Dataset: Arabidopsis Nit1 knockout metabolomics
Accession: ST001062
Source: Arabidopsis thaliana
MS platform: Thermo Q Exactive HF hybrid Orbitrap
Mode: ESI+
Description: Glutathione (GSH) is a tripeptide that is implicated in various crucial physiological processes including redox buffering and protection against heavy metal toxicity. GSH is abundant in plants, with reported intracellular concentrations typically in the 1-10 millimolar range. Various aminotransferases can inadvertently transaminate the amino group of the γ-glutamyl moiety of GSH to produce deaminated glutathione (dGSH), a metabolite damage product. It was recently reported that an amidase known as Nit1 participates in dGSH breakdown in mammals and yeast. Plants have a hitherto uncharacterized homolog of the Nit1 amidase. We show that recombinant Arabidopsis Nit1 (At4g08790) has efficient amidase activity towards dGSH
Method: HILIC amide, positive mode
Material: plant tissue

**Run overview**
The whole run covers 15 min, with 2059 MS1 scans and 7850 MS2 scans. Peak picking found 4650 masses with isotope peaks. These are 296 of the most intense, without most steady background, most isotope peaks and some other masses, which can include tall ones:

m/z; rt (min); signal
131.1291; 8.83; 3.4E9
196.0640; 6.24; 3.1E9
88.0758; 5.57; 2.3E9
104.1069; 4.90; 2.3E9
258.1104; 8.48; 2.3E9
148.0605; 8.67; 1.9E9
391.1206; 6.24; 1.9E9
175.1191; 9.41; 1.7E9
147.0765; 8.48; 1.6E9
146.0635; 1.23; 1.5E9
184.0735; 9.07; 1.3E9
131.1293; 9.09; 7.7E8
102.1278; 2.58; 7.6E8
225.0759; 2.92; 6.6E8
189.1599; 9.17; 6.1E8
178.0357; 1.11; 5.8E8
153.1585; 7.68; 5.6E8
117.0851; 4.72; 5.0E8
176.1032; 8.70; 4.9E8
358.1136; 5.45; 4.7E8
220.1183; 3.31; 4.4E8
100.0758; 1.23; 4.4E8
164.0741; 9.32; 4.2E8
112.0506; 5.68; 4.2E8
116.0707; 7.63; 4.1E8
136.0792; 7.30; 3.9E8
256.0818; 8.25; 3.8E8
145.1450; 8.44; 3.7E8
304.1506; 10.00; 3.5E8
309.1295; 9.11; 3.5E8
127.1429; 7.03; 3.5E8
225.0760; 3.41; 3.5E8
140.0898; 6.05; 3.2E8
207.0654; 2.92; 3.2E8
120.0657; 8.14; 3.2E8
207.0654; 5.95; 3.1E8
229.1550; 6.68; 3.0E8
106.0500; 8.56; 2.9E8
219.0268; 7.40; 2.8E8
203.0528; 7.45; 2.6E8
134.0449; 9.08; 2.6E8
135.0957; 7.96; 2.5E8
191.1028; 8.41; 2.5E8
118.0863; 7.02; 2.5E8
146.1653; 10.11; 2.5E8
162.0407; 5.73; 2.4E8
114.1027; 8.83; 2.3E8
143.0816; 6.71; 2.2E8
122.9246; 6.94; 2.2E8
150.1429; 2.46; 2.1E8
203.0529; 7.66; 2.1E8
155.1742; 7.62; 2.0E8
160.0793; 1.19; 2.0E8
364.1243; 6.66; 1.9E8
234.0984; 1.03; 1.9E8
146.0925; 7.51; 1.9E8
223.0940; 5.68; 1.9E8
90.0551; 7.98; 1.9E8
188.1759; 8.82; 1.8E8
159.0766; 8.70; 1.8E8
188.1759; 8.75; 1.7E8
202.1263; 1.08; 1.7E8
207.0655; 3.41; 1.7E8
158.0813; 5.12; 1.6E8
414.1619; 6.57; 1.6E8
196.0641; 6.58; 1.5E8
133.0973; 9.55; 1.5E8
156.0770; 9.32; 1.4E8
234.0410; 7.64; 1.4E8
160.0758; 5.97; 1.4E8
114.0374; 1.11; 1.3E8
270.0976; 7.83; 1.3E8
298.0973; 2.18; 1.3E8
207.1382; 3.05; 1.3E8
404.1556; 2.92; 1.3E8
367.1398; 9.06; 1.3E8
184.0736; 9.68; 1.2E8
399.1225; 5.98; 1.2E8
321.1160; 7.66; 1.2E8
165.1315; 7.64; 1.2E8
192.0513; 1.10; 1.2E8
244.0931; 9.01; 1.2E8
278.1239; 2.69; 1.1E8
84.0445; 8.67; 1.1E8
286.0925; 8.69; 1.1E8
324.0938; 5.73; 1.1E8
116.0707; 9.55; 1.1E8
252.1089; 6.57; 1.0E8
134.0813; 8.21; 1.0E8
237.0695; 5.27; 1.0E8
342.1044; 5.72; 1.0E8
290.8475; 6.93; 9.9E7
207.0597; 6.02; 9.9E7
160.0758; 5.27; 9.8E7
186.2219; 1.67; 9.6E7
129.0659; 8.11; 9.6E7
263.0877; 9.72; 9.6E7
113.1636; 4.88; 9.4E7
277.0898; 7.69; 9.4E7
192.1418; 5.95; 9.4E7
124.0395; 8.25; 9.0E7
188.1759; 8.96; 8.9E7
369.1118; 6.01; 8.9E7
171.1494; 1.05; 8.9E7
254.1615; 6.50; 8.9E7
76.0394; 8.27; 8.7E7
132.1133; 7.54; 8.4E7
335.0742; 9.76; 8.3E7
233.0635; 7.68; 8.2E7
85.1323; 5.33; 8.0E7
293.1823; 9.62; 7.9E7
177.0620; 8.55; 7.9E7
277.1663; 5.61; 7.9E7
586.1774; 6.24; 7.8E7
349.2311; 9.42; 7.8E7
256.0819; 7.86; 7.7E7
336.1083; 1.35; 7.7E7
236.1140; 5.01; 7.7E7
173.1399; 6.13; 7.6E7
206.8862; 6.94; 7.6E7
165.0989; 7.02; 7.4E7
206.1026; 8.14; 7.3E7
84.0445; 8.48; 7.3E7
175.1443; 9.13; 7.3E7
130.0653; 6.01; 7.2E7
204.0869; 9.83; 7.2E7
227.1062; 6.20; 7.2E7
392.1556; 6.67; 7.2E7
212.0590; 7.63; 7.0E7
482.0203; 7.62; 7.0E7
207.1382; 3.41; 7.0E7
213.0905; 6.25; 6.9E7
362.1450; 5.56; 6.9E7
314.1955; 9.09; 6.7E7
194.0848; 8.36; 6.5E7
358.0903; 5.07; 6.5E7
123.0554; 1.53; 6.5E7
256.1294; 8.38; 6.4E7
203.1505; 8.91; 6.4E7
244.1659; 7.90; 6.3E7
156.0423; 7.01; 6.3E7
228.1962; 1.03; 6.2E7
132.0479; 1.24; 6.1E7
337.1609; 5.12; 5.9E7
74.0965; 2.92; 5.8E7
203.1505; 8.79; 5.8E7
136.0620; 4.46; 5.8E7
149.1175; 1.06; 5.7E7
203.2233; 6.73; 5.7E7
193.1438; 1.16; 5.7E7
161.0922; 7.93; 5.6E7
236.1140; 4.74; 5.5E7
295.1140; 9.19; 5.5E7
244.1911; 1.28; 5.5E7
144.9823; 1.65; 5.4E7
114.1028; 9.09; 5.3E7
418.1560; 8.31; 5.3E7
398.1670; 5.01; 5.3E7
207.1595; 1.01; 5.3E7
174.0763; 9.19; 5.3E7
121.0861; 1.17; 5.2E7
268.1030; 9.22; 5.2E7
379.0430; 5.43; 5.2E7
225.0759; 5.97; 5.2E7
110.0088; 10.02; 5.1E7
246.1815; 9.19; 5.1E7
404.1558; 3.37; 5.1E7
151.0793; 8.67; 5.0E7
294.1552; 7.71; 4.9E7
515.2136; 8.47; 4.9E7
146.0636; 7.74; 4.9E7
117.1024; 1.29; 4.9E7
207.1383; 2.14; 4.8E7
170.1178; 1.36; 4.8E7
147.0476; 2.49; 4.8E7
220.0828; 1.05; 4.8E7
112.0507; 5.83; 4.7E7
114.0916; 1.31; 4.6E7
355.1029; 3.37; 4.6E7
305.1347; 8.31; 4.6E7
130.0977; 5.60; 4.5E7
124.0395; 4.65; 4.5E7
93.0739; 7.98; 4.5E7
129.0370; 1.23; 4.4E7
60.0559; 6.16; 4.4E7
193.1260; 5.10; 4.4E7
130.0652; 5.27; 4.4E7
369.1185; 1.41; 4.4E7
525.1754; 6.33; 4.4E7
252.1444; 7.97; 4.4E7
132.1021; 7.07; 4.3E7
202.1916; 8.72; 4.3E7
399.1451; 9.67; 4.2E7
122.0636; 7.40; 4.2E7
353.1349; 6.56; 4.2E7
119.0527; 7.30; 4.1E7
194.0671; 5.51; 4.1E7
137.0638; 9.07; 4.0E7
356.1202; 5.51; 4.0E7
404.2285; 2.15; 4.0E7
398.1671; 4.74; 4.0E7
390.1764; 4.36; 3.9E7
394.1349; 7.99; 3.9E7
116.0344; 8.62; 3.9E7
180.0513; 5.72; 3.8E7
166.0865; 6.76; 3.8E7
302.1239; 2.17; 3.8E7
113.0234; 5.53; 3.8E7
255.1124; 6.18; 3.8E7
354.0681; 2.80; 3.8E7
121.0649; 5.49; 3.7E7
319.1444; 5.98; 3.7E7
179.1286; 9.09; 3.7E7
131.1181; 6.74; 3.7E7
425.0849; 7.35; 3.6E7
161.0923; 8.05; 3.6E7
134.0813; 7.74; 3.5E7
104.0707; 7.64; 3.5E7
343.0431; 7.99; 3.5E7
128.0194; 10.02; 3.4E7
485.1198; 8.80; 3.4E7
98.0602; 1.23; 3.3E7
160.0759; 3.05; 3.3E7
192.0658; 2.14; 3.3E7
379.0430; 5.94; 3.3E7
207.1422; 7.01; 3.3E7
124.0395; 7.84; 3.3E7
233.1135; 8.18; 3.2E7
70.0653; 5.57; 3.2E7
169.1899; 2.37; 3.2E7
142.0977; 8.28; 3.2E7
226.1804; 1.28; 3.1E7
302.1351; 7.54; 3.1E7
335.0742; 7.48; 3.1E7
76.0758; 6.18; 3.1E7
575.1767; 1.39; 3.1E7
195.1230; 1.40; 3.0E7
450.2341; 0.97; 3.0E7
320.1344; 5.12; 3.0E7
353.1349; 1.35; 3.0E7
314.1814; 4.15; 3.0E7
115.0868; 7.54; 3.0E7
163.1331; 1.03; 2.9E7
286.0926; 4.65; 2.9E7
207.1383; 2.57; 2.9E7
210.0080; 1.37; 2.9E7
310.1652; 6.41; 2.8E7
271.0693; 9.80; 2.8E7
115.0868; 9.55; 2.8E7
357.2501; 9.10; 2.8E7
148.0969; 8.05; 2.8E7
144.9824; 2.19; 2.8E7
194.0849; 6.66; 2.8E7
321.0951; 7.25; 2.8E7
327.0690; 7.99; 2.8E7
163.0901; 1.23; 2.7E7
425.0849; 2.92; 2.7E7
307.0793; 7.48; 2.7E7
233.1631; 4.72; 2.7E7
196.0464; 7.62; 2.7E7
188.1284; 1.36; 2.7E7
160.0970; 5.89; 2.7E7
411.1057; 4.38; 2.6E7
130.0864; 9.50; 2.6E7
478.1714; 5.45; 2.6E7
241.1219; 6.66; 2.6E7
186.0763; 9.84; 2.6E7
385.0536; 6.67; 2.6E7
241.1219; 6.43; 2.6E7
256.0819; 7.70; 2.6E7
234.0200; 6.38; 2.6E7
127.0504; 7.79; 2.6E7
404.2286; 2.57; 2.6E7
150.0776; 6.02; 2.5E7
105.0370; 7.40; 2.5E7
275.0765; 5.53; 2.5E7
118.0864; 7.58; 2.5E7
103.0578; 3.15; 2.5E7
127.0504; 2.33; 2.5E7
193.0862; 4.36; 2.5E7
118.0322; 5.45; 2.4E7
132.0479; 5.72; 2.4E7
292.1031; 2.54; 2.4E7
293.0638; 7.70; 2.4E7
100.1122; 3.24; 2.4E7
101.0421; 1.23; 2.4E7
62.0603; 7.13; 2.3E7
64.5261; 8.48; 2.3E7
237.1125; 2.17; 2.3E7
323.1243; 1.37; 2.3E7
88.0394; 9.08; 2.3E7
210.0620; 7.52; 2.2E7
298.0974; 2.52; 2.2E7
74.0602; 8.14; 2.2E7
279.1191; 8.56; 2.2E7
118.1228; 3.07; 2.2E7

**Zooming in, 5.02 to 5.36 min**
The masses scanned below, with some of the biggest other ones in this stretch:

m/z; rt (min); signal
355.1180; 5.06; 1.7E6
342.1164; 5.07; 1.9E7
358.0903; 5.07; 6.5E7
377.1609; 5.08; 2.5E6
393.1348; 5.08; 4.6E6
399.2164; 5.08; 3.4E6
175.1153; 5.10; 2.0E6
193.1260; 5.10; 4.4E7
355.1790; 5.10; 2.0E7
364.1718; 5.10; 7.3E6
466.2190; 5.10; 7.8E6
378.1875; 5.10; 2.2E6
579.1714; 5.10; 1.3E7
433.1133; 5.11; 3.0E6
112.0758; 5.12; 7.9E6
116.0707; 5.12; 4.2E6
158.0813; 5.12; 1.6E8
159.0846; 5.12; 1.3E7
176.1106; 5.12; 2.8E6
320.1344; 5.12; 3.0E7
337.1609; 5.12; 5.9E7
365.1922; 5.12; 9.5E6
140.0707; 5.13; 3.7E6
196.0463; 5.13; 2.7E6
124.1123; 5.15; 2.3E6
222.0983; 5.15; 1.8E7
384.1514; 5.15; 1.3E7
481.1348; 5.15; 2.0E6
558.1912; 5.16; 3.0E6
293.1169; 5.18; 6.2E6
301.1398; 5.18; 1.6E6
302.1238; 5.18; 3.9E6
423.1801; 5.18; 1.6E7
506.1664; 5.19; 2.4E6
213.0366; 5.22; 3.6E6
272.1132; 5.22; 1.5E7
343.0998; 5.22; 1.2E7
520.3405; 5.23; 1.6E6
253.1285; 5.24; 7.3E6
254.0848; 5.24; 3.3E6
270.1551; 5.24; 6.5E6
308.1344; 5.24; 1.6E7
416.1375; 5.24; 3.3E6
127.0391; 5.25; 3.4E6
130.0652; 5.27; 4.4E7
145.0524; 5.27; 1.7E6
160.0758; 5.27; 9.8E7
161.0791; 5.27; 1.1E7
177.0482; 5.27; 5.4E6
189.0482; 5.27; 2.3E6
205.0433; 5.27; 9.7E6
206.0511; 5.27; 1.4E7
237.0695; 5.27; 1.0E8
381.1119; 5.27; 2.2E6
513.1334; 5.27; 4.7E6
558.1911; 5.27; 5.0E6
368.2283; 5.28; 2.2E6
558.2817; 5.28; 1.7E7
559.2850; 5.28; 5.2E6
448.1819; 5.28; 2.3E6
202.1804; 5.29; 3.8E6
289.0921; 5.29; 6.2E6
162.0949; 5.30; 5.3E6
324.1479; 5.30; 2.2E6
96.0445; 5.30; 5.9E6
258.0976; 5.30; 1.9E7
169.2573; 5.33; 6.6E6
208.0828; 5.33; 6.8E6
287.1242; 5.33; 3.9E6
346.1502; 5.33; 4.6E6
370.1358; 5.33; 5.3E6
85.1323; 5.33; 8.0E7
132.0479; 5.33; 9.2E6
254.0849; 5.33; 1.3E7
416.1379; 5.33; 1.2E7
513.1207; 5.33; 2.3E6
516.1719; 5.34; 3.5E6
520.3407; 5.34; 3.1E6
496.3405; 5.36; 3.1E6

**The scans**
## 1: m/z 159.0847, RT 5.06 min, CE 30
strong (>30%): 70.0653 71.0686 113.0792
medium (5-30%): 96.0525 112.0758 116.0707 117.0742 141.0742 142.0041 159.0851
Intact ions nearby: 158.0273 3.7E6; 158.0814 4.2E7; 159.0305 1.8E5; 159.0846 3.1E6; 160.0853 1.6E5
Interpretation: Losses from the precursor: C2H2O to 117.0742, CH2O2 to 113.0792.

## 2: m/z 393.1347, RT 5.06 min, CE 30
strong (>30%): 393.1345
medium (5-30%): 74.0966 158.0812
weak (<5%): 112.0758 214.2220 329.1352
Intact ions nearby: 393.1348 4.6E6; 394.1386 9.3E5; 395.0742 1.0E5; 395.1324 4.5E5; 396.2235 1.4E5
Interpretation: Ion formula probably C15H30KO7S+. This ion alone may not settle the call.

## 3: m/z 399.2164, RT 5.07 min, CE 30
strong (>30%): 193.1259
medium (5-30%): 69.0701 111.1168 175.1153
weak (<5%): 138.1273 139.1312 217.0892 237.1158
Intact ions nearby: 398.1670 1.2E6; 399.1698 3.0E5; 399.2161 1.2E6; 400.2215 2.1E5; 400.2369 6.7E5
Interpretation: Small ions: 111.1168 C8H15+, 69.0701 C5H9+. Formula candidates: C16H35N2O7S+, score 0.12.

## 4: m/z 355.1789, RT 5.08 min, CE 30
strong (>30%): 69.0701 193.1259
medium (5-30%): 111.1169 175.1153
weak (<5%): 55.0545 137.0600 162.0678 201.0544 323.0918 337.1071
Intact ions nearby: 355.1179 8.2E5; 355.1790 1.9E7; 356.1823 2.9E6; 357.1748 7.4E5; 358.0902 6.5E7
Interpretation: Elutes with scan 2, and the two masses fit one molecule, C15H30O7S, as [M+K]+ there and [M+H]+ here. The ion is then C15H31O7S+.
Peaks:
m/z 69.0701 C5H9+
m/z 111.1169 C8H15+
m/z 175.1153 C9H19OS+
m/z 193.1259 C9H21O2S+
Candidates for C15H30O7S [M+H]+, with the chance of each:
0.18 C[S+]([O-])CCCCCCCCOC1OC(CO)C(O)C(O)C1O (in silico)
0.82 something else

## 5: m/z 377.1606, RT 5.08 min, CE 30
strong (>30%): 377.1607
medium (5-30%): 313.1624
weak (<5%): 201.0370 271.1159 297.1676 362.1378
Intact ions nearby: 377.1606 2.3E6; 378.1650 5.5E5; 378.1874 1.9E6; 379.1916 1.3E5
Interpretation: Comes out with scan 4, and the two masses fit one molecule, C15H30O7S, as [M+H]+ there and [M+Na]+ here. The ion is then C15H30NaO7S+.
Peaks:
m/z 271.1159 C11H20NaO6+
m/z 313.1624 C14H26NaO6+ (loss of CH4OS)
m/z 377.1607 C15H30NaO7S+ (precursor)

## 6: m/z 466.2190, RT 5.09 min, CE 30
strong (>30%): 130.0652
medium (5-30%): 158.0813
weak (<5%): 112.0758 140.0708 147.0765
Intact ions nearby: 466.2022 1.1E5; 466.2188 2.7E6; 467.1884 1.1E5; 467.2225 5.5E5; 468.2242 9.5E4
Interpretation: Formula candidates: C22H32N3O8+, score 0.86. If right, neutral C22H31N3O8, [M+H]+. Assuming C22H32N3O8+: fragment formulas: 158.0813 C7H12NO3+, 130.0652 C9H8N+.

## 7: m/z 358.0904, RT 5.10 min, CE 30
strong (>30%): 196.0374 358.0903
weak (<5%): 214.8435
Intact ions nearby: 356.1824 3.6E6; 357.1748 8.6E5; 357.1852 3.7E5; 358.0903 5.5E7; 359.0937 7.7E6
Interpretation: C13H21KNO8+; most likely C13H21NO8 as [M+K]+. No structure assigned. Confidence 0.93. Class: Carboxylic acids and derivatives. This ion alone may not settle the call.
Peaks:
m/z 196.0374 C7H11KNO3+
m/z 358.0903 C13H21KNO8+ (precursor)

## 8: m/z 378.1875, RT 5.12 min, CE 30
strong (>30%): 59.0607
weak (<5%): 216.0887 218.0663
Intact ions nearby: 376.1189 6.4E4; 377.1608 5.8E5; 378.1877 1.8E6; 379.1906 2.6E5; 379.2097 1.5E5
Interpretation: Ion formula C15H28N3O8+; adduct and structure open. This ion alone may not settle the call. Confidence 0.95.
Peaks:
m/z 59.0607 C2H7N2+

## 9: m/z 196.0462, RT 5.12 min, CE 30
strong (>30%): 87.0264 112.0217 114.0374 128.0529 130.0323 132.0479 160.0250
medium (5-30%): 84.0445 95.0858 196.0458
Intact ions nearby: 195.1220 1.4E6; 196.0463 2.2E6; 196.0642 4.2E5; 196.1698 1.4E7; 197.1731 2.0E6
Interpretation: Ion formula probably C6H14NO2S2+. Confidence 0.51. The spectrum may be mixed.
Peaks:
m/z 84.0445 C4H6NO+
m/z 87.0264 C4H7S+
m/z 112.0217 C5H6NS+
m/z 114.0374 C5H8NS+
m/z 128.0529 C6H10NS+
m/z 130.0323 C5H8NOS+
m/z 132.0479 C5H10NOS+ (loss of CH4OS)
m/z 160.0250 C6H10NS2+ (loss of 2 H2O)
m/z 196.0458 C6H14NO2S2+ (precursor)

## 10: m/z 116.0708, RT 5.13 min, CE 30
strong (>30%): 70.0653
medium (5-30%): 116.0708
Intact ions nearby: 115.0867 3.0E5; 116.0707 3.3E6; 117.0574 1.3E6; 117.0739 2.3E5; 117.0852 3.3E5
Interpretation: Likely Proline, O=C(O)C1CCCN1 (C5H9NO2, [M+H]+). Confidence 0.84. Class: Carboxylic acids and derivatives. A better scan would help confirm this.
Peaks:
m/z 70.0653 C4H8N+ pyrrolinium (proline/pyrrolidine immonium)
m/z 116.0708 C5H10NO2+ (precursor)
Candidates for C5H9NO2 [M+H]+, with the chance of each:
0.84 Proline, O=C(O)C1CCCN1
0.16 something else

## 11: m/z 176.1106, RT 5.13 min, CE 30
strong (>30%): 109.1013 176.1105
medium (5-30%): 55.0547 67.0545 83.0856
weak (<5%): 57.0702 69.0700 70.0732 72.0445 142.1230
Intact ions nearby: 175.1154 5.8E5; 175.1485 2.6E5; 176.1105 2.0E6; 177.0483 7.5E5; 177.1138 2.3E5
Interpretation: Ion formula C8H18NOS+; adduct and structure open. Confidence 0.97.
Peaks:
m/z 55.0547 C4H7+
m/z 57.0702 C4H9+
m/z 67.0545 C5H7+
m/z 69.0700 C5H9+
m/z 72.0445 C3H6NO+
m/z 83.0856 C6H11+ (loss of C2H7NOS)
m/z 109.1013 C8H13+
m/z 142.1230 C8H16NO+ (loss of H2S)
m/z 176.1105 C8H18NOS+ (precursor)

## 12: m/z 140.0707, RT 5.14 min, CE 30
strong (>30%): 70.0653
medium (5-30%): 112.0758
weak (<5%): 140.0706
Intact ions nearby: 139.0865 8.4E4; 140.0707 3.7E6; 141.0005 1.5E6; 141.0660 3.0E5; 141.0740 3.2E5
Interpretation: Likely N-acetylproline, CC(=O)N1CCCC1C(=O)O (C7H11NO3, [M+H-H2O]+). Confidence 0.80. Class: Carboxylic acids and derivatives.
Peaks:
m/z 70.0653 C4H8N+ pyrrolinium (proline/pyrrolidine immonium)
m/z 112.0758 C6H10NO+ (loss of CO)
m/z 140.0706 C7H10NO2+ (precursor)
Candidates for C7H11NO3 [M+H-H2O]+, with the chance of each:
0.80 N-acetylproline, CC(=O)N1CCCC1C(=O)O
0.20 something else

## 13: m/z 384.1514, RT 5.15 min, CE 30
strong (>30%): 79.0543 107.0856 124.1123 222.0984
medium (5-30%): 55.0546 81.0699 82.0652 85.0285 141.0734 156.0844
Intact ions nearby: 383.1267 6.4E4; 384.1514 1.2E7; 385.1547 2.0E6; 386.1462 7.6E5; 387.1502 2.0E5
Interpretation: Tentatively CSCCCCCCCC(=NO)SC1OC(CO)C(O)C(O)C1O (C15H29NO6S2, [M+H]+). Confidence 0.50.
Peaks:
m/z 55.0546 C4H7+
m/z 79.0543 C6H7+
m/z 81.0699 C6H9+
m/z 82.0652 C5H8N+
m/z 85.0285 C4H5O2+
m/z 107.0856 C8H11+
m/z 124.1123 C8H14N+
m/z 141.0734 C8H13S+
m/z 156.0844 C8H14NS+
m/z 222.0984 C9H20NOS2+
Candidates for C15H29NO6S2 [M+H]+, with the chance of each:
0.50 CSCCCCCCCC(=NO)SC1OC(CO)C(O)C(O)C1O
0.50 something else

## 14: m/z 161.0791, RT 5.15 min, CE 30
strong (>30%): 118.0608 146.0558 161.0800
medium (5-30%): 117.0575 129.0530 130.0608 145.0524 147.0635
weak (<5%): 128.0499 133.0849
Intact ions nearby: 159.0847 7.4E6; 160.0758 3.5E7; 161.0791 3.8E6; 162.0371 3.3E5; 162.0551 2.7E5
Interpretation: Ion formula C10H10NO+; adduct and structure open. What was isolated is the M+1 isotope of that ion.

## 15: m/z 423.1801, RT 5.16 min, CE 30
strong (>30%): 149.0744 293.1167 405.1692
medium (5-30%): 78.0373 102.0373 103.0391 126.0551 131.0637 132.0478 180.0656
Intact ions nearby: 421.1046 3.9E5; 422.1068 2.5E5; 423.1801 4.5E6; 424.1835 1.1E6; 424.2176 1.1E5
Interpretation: C17H31N2O8S+; most likely C17H30N2O8S as [M+H]+. No structure assigned. Confidence 0.99.
Peaks:
m/z 78.0373 C2H8NS+
m/z 102.0373 C4H8NS+
m/z 103.0391 C4H7O3+
m/z 126.0551 C6H8NO2+
m/z 131.0637 C5H11N2S+
m/z 132.0478 C5H10NOS+
m/z 149.0744 C5H13N2OS+
m/z 180.0656 C9H10NO3+
m/z 293.1167 C11H21N2O5S+
m/z 405.1692 C17H29N2O7S+ (loss of H2O)
Candidates for C17H30N2O8S [M+H]+, with the chance of each:
0.11 CC(C)(CO)C(O)C(=O)NCCC(=O)NCCSC(=O)CC(O)CCC(=O)O
0.05 CC(O)(CC(=O)O)CC(=O)SCCNC(=O)CCNC(=O)C(O)C(C)(C)CO (in silico)
0.84 something else

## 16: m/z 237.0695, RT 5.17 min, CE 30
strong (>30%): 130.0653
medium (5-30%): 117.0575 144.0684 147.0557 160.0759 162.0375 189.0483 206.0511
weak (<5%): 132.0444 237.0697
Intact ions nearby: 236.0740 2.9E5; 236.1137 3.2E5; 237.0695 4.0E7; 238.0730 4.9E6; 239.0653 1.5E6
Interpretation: Ion formula C11H13N2O2S+; adduct and structure open. Confidence 0.99. Class: Indoles and derivatives.
Peaks:
m/z 117.0575 C8H7N+•
m/z 130.0653 C9H8N+
m/z 147.0557 C8H7N2O+ (loss of C3H6OS)
m/z 160.0759 C10H10NO+ (loss of CH3NOS)
m/z 162.0375 C9H8NS+ (loss of C2H5NO2)
m/z 189.0483 C10H9N2S+ (loss of CH4O2)
m/z 206.0511 C10H10N2OS+•
m/z 237.0697 C11H13N2O2S+ (precursor)

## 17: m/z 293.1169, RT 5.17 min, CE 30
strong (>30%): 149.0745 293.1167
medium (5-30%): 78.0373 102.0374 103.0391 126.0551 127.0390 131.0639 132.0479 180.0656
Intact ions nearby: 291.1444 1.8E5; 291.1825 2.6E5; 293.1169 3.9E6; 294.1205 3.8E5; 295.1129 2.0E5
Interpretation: Elutes with scan 15, whose fragments include this mass, so it may be a piece formed before the scan. Without that clue: Ion formula C11H21N2O5S+; adduct and structure open. Confidence 0.91.
Peaks:
m/z 78.0373 C2H8NS+
m/z 102.0374 C4H8NS+
m/z 103.0391 C4H7O3+
m/z 126.0551 C6H8NO2+
m/z 127.0390 C6H7O3+
m/z 131.0639 C5H11N2S+
m/z 132.0479 C5H10NOS+
m/z 149.0745 C5H13N2OS+
m/z 180.0656 C9H10NO3+
m/z 293.1167 C11H21N2O5S+ (precursor)

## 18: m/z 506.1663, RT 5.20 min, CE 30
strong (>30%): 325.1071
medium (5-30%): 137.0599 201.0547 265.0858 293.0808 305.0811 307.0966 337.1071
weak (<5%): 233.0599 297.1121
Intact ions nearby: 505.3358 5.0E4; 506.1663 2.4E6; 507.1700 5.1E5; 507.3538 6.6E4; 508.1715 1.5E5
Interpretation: Likely COc1cc(C2Oc3c(OC)cc(C=CC(=O)OC(CC(=O)O)C(=O)O)cc3C2CO)ccc1O (C24H24O11, [M+NH4]+). Confidence 0.74.
Peaks:
m/z 137.0599 C8H9O2+
m/z 201.0547 C12H9O3+
m/z 265.0858 C17H13O3+
m/z 293.0808 C18H13O4+
m/z 307.0966 C19H15O4+
m/z 325.1071 C19H17O5+
m/z 337.1071 C20H17O5+
Candidates for C24H24O11 [M+NH4]+, with the chance of each:
0.74 COc1cc(C2Oc3c(OC)cc(C=CC(=O)OC(CC(=O)O)C(=O)O)cc3C2CO)ccc1O
0.26 something else

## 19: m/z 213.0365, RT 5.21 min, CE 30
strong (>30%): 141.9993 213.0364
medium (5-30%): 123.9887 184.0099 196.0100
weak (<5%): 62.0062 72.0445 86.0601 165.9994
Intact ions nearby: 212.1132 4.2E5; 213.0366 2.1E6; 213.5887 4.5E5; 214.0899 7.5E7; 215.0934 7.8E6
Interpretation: Ion formula C5H13N2O3S2+; adduct and structure open. Confidence 0.99. Class: Carboxylic acids and derivatives.
Peaks:
m/z 123.9887 C2H6NOS2+ (loss of C3H7NO2)
m/z 141.9993 C2H8NO2S2+ (loss of C3H5NO)
m/z 165.9994 C4H8NO2S2+ (loss of CH5NO)
m/z 184.0099 C4H10NO3S2+ (loss of CH3N)
m/z 196.0100 C5H10NO3S2+ (loss of NH3)
m/z 213.0364 C5H13N2O3S2+ (precursor)

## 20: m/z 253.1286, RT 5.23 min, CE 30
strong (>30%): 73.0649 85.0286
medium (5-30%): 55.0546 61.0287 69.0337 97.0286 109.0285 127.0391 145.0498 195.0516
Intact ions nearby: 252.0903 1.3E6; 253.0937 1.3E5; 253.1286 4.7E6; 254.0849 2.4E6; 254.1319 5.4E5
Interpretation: C10H21O7+; most likely C10H20O7 as [M+H]+. No structure assigned. Confidence 0.99.
Peaks:
m/z 55.0546 C4H7+
m/z 61.0287 C2H5O2+
m/z 69.0337 C4H5O+
m/z 73.0649 C4H9O+
m/z 85.0286 C4H5O2+
m/z 97.0286 C5H5O2+
m/z 109.0285 C6H5O2+
m/z 127.0391 C6H7O3+

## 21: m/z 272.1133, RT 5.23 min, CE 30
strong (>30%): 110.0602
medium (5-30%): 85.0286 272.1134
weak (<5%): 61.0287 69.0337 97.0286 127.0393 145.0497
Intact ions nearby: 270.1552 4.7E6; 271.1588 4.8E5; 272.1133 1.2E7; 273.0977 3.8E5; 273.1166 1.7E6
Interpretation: Ion formula C12H18NO6+; adduct and structure open. Confidence 1.00.
Peaks:
m/z 85.0286 C4H5O2+
m/z 110.0602 C6H8NO+
m/z 272.1134 C12H18NO6+ (precursor)

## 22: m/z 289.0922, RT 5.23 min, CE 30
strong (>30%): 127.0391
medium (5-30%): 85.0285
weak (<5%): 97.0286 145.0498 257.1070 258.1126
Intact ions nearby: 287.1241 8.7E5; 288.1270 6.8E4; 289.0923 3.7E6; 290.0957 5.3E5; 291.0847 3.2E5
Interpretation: Ion formula C12H17O8+; adduct and structure open. Confidence 1.00.
Peaks:
m/z 85.0285 C4H5O2+
m/z 127.0391 C6H7O3+

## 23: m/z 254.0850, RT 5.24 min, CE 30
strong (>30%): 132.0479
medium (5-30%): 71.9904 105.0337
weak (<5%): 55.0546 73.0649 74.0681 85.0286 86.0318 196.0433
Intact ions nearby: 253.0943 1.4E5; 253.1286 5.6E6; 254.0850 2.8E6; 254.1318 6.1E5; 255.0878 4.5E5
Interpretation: Ion formula C12H16NO3S+; adduct and structure open. Confidence 0.98. Class: Benzene and substituted derivatives.
Peaks:
m/z 71.9904 C2H2NS+
m/z 105.0337 C7H5O+
m/z 132.0479 C5H10NOS+

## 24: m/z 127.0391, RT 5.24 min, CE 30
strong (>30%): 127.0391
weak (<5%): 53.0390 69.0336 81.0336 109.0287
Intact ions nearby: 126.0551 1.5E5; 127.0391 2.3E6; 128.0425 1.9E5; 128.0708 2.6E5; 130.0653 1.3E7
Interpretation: Ion formula C6H7O3+; adduct and structure open. Confidence 1.00. Class: Pyrans.
Peaks:
m/z 53.0390 C4H5+ (loss of C2H2O3)
m/z 69.0336 C4H5O+ (loss of C2H2O2)
m/z 81.0336 C5H5O+ (loss of CH2O2)
m/z 109.0287 C6H5O2+ (loss of H2O)
m/z 127.0391 C6H7O3+ (precursor)

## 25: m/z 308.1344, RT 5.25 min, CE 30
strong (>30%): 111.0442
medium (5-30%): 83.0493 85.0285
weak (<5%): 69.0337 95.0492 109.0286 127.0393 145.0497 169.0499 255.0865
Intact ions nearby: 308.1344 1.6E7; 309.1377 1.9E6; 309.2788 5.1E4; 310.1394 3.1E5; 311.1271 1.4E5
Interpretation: C12H22NO8+; most likely C12H18O8 as [M+NH4]+. No structure assigned. Confidence 1.00. Class: Organooxygen compounds.
Peaks:
m/z 83.0493 C5H7O+
m/z 85.0285 C4H5O2+
m/z 111.0442 C6H7O2+
m/z 255.0865 C12H15O6+ (loss of 2 H2O + NH3)
Candidates for C12H18O8 [M+NH4]+, with the chance of each:
0.09 OCc1ccc(COC2OC(CO)C(O)C(O)C2O)o1
0.04 OCc1occc1COC1OC(CO)C(O)C(O)C1O
0.87 something else

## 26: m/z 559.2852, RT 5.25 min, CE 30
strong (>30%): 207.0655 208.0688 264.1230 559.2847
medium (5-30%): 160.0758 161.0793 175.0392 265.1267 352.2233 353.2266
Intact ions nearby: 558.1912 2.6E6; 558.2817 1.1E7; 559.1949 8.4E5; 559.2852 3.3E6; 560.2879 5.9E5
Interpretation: C29H40N3O8+; most likely C29H39N3O8 as [M+H]+. No structure assigned. What was isolated is the M+1 isotope of that ion. Confidence 0.93.

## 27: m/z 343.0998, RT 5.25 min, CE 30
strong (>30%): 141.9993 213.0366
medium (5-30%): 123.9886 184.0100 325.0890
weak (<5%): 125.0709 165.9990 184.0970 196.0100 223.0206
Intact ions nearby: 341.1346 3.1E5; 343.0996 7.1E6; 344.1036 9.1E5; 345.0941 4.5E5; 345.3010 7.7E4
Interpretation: C11H23N2O6S2+; most likely C11H22N2O6S2 as [M+H]+. No structure assigned. Confidence 0.99. Class: Carboxylic acids and derivatives.
Peaks:
m/z 141.9993 C2H8NO2S2+
m/z 184.0100 C4H10NO3S2+
m/z 213.0366 C5H13N2O3S2+
m/z 325.0890 C11H21N2O5S2+ (loss of H2O)
Candidates for C11H22N2O6S2 [M+H]+, with the chance of each:
0.22 CC(C)(CO)C(O)C(=O)NCCC(=O)NCCS(=O)(O)=S (in silico)
0.78 something else

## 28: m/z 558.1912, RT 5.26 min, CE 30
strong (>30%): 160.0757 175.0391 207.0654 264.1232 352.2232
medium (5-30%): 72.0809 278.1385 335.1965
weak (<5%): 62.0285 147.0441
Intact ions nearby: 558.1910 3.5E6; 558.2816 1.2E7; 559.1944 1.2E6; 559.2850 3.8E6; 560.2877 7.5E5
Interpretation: Small ions: 72.0809 C4H10N+. Formula candidates: C27H32N3O8S+, score 0.42. The spectrum may be mixed.

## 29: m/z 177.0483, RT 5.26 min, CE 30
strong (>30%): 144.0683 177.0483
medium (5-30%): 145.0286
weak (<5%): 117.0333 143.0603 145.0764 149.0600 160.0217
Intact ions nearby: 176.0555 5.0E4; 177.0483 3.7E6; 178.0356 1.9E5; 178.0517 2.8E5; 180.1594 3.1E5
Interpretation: C9H9N2S+; most likely C9H8N2S as [M+H]+. No structure assigned. Confidence 0.95.
Peaks:
m/z 144.0683 C9H8N2+•
m/z 177.0483 C9H9N2S+ (precursor)

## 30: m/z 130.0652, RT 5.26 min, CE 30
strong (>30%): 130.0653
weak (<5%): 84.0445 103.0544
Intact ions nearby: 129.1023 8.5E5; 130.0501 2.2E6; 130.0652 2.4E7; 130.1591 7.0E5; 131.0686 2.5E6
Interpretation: Elutes with scan 16, which has this ion among its fragments, so it may be a piece broken off in the ion source. From this scan alone: Ion formula C9H8N+; adduct and structure open. Confidence 0.99.
Peaks:
m/z 103.0544 C8H7+ (loss of HCN)
m/z 130.0653 C9H8N+ (precursor)

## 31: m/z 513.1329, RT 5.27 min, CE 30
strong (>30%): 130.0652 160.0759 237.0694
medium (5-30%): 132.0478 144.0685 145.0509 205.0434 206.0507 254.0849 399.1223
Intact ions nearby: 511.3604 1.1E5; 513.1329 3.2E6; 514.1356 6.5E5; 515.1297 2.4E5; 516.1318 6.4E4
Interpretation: Small ions: 145.0509 C7H5N4+, 130.0652 C9H8N+. Formula candidates: C25H25N2O8S+, score 0.36.

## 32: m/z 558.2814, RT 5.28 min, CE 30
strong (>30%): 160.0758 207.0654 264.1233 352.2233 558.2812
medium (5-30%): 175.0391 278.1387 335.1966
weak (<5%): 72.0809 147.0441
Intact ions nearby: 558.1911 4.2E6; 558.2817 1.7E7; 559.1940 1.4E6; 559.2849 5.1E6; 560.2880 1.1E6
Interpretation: C29H40N3O8+; most likely C29H39N3O8 as [M+H]+. No structure assigned. Confidence 0.99.
Peaks:
m/z 72.0809 C4H10N+
m/z 147.0441 C9H7O2+
m/z 160.0758 C10H10NO+
m/z 175.0391 C10H7O3+
m/z 207.0654 C11H11O4+
m/z 264.1233 C14H18NO4+
m/z 278.1387 C15H20NO4+
m/z 335.1966 C18H27N2O4+
m/z 352.2233 C18H30N3O4+
m/z 558.2812 C29H40N3O8+ (precursor)
Candidates for C29H39N3O8 [M+H]+, with the chance of each:
0.54 N(1),N(8)-bis(sinapoyl)-spermidine, COc1cc(C=CC(=O)NCCCCNCCCNC(=O)C=Cc2cc(OC)c(O)c(OC)c2)cc(OC)c1O
0.11 COc1cc(C=CC(=O)NCCCCN(CCCN)C(=O)C=Cc2cc(OC)c(O)c(OC)c2)cc(OC)c1O
0.09 COc1cc(C=CC(=O)NCCCN(CCCCN)C(=O)C=Cc2cc(OC)c(O)c(OC)c2)cc(OC)c1O
0.26 something else

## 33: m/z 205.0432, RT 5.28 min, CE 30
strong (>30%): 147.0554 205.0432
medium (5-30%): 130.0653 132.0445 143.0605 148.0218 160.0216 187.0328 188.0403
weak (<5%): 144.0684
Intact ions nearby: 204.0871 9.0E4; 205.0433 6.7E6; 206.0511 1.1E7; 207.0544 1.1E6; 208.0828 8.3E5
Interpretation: Ion formula C10H9N2OS+; adduct and structure open. Confidence 0.95.
Peaks:
m/z 130.0653 C9H8N+ (loss of CHNOS)
m/z 132.0445 C8H6NO+ (loss of C2H3NS)
m/z 143.0605 C9H7N2+ (loss of CH2OS)
m/z 144.0684 C9H8N2+•
m/z 147.0554 C8H7N2O+ (loss of C2H2S)
m/z 148.0218 C8H6NS+ (loss of C2H3NO)
m/z 160.0216 C9H6NS+ (loss of CH3NO)
m/z 187.0328 C10H7N2S+ (loss of H2O)
m/z 188.0403 C10H8N2S+•
m/z 205.0432 C10H9N2OS+ (precursor)

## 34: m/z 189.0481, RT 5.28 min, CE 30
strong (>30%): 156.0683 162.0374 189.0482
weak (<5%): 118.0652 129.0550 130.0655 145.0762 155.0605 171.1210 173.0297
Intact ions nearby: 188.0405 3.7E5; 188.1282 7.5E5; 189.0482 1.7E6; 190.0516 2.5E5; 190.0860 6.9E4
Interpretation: Appears at about the same time as scan 16, whose fragments include this mass, so it may be a piece broken off in the ion source. Without that clue: Ion formula C10H9N2S+; adduct and structure open. Possibly formed in the source. Confidence 1.00.
Peaks:
m/z 155.0605 C10H7N2+ (loss of H2S)
m/z 156.0683 C10H8N2+•
m/z 162.0374 C9H8NS+ (loss of HCN)
m/z 189.0482 C10H9N2S+ (precursor)

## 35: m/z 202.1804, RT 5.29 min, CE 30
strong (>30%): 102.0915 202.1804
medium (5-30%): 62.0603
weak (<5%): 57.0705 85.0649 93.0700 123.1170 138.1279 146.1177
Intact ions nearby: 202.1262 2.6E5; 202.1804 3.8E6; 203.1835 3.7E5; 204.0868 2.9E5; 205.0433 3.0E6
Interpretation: Tentatively 4-Hydroxy-1-(2-hydroxyethyl)-2,2,6,6-tetramethylpiperidine, CC1(C)CC(O)CC(C)(C)N1CCO (C11H23NO2, [M+H]+). Confidence 0.64. Class: Piperidines.
Peaks:
m/z 62.0603 C2H8NO+
m/z 85.0649 C5H9O+
m/z 93.0700 C7H9+
m/z 102.0915 C5H12NO+
m/z 123.1170 C9H15+
m/z 138.1279 C9H16N+
m/z 146.1177 C7H16NO2+ (loss of C4H8)
m/z 202.1804 C11H24NO2+ (precursor)
Candidates for C11H23NO2 [M+H]+, with the chance of each:
0.64 4-Hydroxy-1-(2-hydroxyethyl)-2,2,6,6-tetramethylpiperidine, CC1(C)CC(O)CC(C)(C)N1CCO
0.04 1-(2-hydroxyethyl)-2,2,5,6-tetramethylpiperidin-4-ol, CC1C(O)CC(C)(C)N(CCO)C1C
0.04 1-(2-hydroxyethyl)-2,2,5,5-tetramethylpiperidin-4-ol, CC1(C)CN(CCO)C(C)(C)CC1O
0.28 something else

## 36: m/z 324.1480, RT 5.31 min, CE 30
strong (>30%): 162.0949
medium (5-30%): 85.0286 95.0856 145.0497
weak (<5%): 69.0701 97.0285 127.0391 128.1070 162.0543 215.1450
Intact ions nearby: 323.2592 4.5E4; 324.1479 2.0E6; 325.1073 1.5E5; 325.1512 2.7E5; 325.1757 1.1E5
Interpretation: C13H26NO6S+; most likely C13H25NO6S as [M+H]+. No structure assigned. Confidence 0.99. Class: Organooxygen compounds.
Peaks:
m/z 69.0701 C5H9+
m/z 85.0286 C4H5O2+
m/z 95.0856 C7H11+
m/z 145.0497 C6H9O4+
m/z 162.0949 C7H16NOS+
Candidates for C13H25NO6S [M+H]+, with the chance of each:
0.09 CCCCCCC(=NO)SC1OC(CO)C(O)C(O)C1O (in silico)
0.03 CC(C)CCCC(=NO)SC1OC(CO)C(O)C(O)C1O (in silico)
0.88 something else

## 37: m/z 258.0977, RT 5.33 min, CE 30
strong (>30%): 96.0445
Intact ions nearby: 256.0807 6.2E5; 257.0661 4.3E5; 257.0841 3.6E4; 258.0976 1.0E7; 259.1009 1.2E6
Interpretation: Ion formula probably C11H16NO6+. A better scan would help confirm this. Confidence 0.89.
Peaks:
m/z 96.0445 C5H6NO+

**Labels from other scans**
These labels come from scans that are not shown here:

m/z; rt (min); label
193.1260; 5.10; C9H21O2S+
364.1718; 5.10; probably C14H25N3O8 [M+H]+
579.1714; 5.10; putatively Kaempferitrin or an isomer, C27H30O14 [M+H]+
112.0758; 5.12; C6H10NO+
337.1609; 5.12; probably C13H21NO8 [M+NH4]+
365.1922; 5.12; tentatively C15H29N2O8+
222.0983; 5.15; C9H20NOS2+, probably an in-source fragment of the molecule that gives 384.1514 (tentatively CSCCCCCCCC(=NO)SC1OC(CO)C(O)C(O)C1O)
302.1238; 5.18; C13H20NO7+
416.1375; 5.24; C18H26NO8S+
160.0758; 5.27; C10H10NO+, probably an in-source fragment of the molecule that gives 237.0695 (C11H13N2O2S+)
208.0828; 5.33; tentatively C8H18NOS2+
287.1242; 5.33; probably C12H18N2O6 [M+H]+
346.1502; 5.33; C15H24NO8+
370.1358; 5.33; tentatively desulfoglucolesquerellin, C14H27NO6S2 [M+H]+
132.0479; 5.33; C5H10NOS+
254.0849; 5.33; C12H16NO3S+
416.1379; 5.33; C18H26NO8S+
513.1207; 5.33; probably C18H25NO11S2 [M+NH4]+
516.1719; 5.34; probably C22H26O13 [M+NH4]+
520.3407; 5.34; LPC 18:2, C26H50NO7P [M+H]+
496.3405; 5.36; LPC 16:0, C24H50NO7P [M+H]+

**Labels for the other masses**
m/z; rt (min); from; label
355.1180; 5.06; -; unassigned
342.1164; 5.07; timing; probably [M+Na]+ of the molecule that gives 358.0903 (C13H21NO8)
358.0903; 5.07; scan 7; probably C13H21NO8 [M+K]+
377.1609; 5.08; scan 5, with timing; probably [M+Na]+ of the molecule that gives 355.1790 (C15H30O7S)
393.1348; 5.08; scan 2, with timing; probably [M+K]+ of the molecule that gives 355.1790 (C15H30O7S)
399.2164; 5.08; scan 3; unassigned
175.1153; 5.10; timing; probably an in-source fragment of the molecule that gives 355.1790 (C15H30O7S)
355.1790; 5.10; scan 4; probably C15H30O7S [M+H]+
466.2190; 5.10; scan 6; unassigned
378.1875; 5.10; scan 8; probably C15H28N3O8+
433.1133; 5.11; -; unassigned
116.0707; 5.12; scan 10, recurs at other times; likely Proline, C5H9NO2 [M+H]+ (perhaps background, or a peak's tail)
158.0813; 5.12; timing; probably [M+H]+ of the molecule that gives 140.0707 (likely N-acetylproline)
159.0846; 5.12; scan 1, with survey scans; probably an isotope peak of 158.0813
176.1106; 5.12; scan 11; C8H18NOS+
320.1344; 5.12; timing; probably [M+H]+ of the molecule that gives 337.1609 (C13H21NO8)
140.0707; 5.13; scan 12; likely N-acetylproline, C7H11NO3 [M+H-H2O]+
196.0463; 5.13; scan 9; tentatively C6H14NO2S2+ (the spectrum may be mixed)
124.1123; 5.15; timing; probably an in-source fragment of the molecule that gives 384.1514 (tentatively CSCCCCCCCC(=NO)SC1OC(CO)C(O)C(O)C1O)
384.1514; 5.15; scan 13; tentatively CSCCCCCCCC(=NO)SC1OC(CO)C(O)C(O)C1O, C15H29NO6S2 [M+H]+
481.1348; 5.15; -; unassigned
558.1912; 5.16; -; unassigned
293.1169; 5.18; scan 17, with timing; C11H21N2O5S+, probably an in-source fragment of the molecule that gives 423.1801 (C17H30N2O8S)
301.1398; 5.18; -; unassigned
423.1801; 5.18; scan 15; probably C17H30N2O8S [M+H]+
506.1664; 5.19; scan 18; likely COc1cc(C2Oc3c(OC)cc(C=CC(=O)OC(CC(=O)O)C(=O)O)cc3C2CO)ccc1O, C24H24O11 [M+NH4]+
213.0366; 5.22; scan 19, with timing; C5H13N2O3S2+, probably an in-source fragment of the molecule that gives 343.0998 (C11H22N2O6S2)
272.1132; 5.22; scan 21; C12H18NO6+
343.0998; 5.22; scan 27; probably C11H22N2O6S2 [M+H]+
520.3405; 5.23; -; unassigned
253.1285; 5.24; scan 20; probably C10H20O7 [M+H]+
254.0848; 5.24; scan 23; C12H16NO3S+
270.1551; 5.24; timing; probably [M+NH4]+ of the molecule that gives 253.1285 (C10H20O7)
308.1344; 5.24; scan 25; probably C12H18O8 [M+NH4]+
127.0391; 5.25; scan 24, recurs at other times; C6H7O3+ (perhaps background, or a peak's tail)
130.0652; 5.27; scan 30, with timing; C9H8N+, probably an in-source fragment of the molecule that gives 237.0695 (C11H13N2O2S+)
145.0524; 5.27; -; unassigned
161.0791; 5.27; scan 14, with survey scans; probably an isotope peak of 160.0758
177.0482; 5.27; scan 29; probably C9H8N2S [M+H]+
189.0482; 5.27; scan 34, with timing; C10H9N2S+, probably an in-source fragment of the molecule that gives 237.0695 (C11H13N2O2S+)
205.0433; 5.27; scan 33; C10H9N2OS+
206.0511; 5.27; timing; probably an in-source fragment of the molecule that gives 237.0695 (C11H13N2O2S+)
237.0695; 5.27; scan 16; C11H13N2O2S+
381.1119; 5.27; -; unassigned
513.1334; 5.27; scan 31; unassigned
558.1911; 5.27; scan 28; unassigned
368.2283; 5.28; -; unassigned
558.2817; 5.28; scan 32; probably C29H39N3O8 [M+H]+
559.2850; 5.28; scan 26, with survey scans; probably an isotope peak of 558.2817
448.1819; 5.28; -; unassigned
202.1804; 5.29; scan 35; tentatively 4-Hydroxy-1-(2-hydroxyethyl)-2,2,6,6-tetramethylpiperidine, C11H23NO2 [M+H]+, usually a lab contaminant
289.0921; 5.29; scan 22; C12H17O8+
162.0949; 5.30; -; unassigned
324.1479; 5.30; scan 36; probably C13H25NO6S [M+H]+
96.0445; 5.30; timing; probably an in-source fragment of the molecule that gives 258.0976 (tentatively C11H16NO6+)
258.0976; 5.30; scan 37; tentatively C11H16NO6+
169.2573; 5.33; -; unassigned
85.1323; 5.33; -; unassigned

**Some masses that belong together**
- At 5.07 min, 2 masses probably come from one molecule, C13H21NO8: 358.0903 [M+K]+ and 342.1164 [M+Na]+.
- At 5.10 min, 4 masses probably come from one molecule, C15H30O7S: 355.1790 [M+H]+, 377.1609 [M+Na]+, 393.1348 [M+K]+ and 175.1153 fragment.
- At 5.12 min, 2 masses probably come from one molecule, C13H21NO8: 337.1609 [M+NH4]+ and 320.1344 [M+H]+.
- At 5.13 min, 2 masses probably come from one molecule, likely N-acetylproline (C7H11NO3): 140.0707 [M+H-H2O]+ and 158.0813 [M+H]+.
- At 5.15 min, 3 masses probably come from one molecule, tentatively CSCCCCCCCC(=NO)SC1OC(CO)C(O)C(O)C1O (C15H29NO6S2): 384.1514 [M+H]+, 124.1123 fragment and 222.0983 fragment.
- At 5.18 min, 2 masses probably come from one molecule, C17H30N2O8S: 423.1801 [M+H]+ and 293.1169 fragment.
- At 5.22 min, 2 masses probably come from one molecule, C11H22N2O6S2: 343.0998 [M+H]+ and 213.0366 fragment.
- At 5.24 min, 2 masses probably come from one molecule, C10H20O7: 253.1285 [M+H]+ and 270.1551 [M+NH4]+.